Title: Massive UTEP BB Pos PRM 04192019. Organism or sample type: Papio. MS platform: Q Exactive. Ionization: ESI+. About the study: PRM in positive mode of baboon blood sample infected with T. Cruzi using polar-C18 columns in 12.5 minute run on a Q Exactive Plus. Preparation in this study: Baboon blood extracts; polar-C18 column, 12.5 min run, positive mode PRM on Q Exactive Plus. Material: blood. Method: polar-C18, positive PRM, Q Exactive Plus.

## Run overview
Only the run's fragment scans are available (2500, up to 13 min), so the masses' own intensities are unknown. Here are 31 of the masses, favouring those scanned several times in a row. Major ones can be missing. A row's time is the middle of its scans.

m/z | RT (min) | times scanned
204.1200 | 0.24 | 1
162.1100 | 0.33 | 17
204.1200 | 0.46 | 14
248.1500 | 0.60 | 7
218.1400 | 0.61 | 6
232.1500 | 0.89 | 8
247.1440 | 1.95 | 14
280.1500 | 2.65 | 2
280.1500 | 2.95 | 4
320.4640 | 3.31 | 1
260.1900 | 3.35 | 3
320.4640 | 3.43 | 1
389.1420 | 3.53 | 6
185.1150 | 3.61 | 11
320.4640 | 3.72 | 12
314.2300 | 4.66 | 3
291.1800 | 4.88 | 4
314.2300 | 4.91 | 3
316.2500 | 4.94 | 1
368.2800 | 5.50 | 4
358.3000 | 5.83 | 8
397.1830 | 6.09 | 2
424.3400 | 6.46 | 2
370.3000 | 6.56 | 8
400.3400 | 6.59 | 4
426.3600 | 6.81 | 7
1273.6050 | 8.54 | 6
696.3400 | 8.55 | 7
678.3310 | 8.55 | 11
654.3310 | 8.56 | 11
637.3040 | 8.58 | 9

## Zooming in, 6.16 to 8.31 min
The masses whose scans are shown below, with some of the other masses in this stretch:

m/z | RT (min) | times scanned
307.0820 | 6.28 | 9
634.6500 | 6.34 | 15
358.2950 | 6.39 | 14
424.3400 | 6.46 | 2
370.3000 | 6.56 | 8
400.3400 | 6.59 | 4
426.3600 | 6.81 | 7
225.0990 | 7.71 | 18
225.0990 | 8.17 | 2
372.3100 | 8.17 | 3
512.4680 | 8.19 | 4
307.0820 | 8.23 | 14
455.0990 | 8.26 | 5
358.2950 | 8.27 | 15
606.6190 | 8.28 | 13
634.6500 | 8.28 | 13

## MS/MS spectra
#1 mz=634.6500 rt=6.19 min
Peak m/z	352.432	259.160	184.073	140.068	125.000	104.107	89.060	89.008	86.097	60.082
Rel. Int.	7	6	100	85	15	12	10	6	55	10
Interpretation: Fragments with one fitting formula: 104.107 C5H14NO+, 89.060 C4H9O2+, 86.097 C5H12N+, 60.082 C3H10N+.

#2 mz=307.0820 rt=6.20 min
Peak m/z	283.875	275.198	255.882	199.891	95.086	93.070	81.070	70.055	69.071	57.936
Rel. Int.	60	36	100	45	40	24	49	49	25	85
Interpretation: Ion formula probably C15H15O7+. This spectrum alone may not be enough to confirm it.

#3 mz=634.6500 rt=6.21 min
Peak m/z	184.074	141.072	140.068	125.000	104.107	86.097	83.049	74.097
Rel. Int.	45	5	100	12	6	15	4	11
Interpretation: Fragments with one fitting formula: 104.107 C5H14NO+, 86.097 C5H12N+, 74.097 C4H12N+.

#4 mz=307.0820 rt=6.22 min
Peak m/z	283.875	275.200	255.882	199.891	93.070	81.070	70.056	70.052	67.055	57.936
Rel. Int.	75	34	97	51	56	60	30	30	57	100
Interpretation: Ion formula probably C15H15O7+. This spectrum alone may not be enough to confirm it.

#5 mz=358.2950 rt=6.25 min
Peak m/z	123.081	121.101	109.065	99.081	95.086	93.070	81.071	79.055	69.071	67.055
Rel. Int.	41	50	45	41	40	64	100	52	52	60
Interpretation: Assigned ions: 121.101 C9H13+, 93.070 C7H9+, 81.071 C6H9+, 79.055 C6H7+, 69.071 C5H9+, 67.055 C5H7+. Composition C20H40NO4+; not identified further. (p = 0.99)

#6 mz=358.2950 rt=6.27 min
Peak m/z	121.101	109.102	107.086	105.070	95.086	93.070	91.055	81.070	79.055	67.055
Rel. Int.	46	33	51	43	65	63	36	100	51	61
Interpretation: Fragment formulas: 95.086 C7H11+, 93.070 C7H9+, 81.070 C6H9+, 67.055 C5H7+. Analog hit: 14-hydroxy-14-(hydroxymethyl)-5,9-dimethyltetracyclo[11.2.1.0,.0,]hexadecane-5-carboxylic acid | CC1(C(=O)O)CCCC2(C)C3CCC4CC3(CCC12)CC4(O)CO | [M+NH4]+ | delta +4.0313 | +H4. Formula C20H36O4, [M+NH4]+. Probably four more hydrogens; the site is not known. The scaffold is a hypothesis.

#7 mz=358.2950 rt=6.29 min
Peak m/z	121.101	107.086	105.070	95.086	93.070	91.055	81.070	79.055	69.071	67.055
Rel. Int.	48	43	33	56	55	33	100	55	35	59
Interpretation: Peaks explained: 95.086 C7H11+, 81.070 C6H9+, 67.055 C5H7+. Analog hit: 14-hydroxy-14-(hydroxymethyl)-5,9-dimethyltetracyclo[11.2.1.0,.0,]hexadecane-5-carboxylic acid | CC1(C(=O)O)CCCC2(C)C3CCC4CC3(CCC12)CC4(O)CO | [M+NH4]+ | delta +4.0313 | +H4. Likely C20H36O4, observed as [M+NH4]+. The scaffold is a hypothesis.

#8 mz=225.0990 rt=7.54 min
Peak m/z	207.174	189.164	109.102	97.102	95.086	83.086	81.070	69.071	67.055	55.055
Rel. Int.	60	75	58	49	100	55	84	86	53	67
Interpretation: Reads as inorganic or metal-containing ion. A better scan would help confirm this. (p = 0.78)

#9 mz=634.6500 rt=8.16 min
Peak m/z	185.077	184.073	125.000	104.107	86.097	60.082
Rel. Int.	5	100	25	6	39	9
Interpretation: Fragments with one fitting formula: 104.107 C5H14NO+, 86.097 C5H12N+, 60.082 C3H10N+.

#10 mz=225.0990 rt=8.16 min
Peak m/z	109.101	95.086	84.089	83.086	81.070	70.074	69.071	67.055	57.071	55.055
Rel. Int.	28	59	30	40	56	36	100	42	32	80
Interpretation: Reads as inorganic or metal-containing ion. A better scan would help confirm this. (p = 0.78)

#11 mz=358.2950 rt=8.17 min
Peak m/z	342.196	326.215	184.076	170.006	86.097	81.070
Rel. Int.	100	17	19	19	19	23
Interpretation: Composition C20H40NO4+; not identified further. A better scan would help confirm this.

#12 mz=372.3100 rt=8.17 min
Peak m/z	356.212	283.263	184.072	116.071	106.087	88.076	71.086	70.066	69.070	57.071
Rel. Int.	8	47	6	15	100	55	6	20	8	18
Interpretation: Ion formula probably C21H42NO4+. A better scan would help confirm this. (p = 0.81)

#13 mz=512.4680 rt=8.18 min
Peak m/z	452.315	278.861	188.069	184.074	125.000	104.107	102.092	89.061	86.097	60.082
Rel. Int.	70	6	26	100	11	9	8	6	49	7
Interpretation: Fragments with one fitting formula: 104.107 C5H14NO+, 89.061 C4H9O2+, 86.097 C5H12N+, 60.082 C3H10N+.

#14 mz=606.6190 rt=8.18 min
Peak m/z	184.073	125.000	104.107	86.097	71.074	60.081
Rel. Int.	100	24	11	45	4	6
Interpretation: Fragments with one fitting formula: 104.107 C5H14NO+, 86.097 C5H12N+, 60.081 C3H10N+.

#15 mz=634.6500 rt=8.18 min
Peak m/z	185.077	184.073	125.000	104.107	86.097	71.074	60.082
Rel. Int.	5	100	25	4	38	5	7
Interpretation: Fragments with one fitting formula: 86.097 C5H12N+, 60.082 C3H10N+.

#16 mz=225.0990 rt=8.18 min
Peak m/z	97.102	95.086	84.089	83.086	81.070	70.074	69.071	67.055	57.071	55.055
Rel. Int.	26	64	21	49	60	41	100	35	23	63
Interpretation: Reads as inorganic or metal-containing ion. A better scan would help confirm this. (p = 0.78)

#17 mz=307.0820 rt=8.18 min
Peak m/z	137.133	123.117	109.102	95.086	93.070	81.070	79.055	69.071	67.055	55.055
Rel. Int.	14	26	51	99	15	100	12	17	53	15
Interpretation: Ranked ion formulas (unconfirmed): C15H15O7+, score 0.65. If C15H15O7+: assigned product ions: 95.086 C7H11+, 81.070 C6H9+, 67.055 C5H7+.

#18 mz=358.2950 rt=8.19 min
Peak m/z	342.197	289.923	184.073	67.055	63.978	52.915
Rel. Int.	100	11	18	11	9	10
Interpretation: Composition C20H40NO4+; not identified further. A better scan would help confirm this.

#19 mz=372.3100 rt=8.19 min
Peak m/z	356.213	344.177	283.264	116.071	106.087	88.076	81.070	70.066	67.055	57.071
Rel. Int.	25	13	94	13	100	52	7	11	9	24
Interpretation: Ion formula probably C21H42NO4+. A better scan would help confirm this. (p = 0.81)

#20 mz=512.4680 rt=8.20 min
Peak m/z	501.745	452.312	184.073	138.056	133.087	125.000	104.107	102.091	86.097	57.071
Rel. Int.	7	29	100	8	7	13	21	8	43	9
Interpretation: Fragments with one fitting formula: 104.107 C5H14NO+, 86.097 C5H12N+, 57.071 C4H9+.

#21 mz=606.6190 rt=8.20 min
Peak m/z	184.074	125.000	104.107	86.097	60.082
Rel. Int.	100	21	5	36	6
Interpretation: Fragments with one fitting formula: 86.097 C5H12N+, 60.082 C3H10N+.

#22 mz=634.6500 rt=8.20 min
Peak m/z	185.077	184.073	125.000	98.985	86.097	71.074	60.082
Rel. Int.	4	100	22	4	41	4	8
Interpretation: Fragments with one fitting formula: 86.097 C5H12N+, 60.082 C3H10N+.

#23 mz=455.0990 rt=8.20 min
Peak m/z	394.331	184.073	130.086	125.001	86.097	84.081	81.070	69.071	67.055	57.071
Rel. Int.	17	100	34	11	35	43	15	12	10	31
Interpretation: Fragments with one fitting formula: 86.097 C5H12N+, 84.081 C5H10N+, 81.070 C6H9+, 69.071 C5H9+, 57.071 C4H9+.

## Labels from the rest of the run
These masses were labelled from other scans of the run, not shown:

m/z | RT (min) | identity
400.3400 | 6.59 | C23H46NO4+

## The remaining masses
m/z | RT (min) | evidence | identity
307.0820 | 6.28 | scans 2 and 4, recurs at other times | tentatively C15H15O7+ (perhaps background, or a peak's tail)
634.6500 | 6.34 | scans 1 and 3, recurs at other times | no label (perhaps background, or a peak's tail)
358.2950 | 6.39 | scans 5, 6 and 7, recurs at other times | probably C20H36O4 [M+NH4]+ (perhaps background, or a peak's tail)
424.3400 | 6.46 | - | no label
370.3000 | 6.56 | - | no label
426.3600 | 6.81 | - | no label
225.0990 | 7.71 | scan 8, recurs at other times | probably an inorganic or metal-containing ion (perhaps background, or a peak's tail)
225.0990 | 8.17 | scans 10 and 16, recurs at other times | probably an inorganic or metal-containing ion (perhaps background, or a peak's tail)
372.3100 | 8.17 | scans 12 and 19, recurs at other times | tentatively C21H42NO4+ (perhaps background, or a peak's tail)
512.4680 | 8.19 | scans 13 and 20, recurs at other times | no label (perhaps background, or a peak's tail)
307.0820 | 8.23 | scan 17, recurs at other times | no label (perhaps background, or a peak's tail)
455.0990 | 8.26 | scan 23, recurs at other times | no label (perhaps background, or a peak's tail)
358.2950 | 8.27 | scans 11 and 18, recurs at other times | probably C20H40NO4+ (perhaps background, or a peak's tail)
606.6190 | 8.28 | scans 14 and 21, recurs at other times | no label (perhaps background, or a peak's tail)
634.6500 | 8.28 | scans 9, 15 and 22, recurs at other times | no label (perhaps background, or a peak's tail)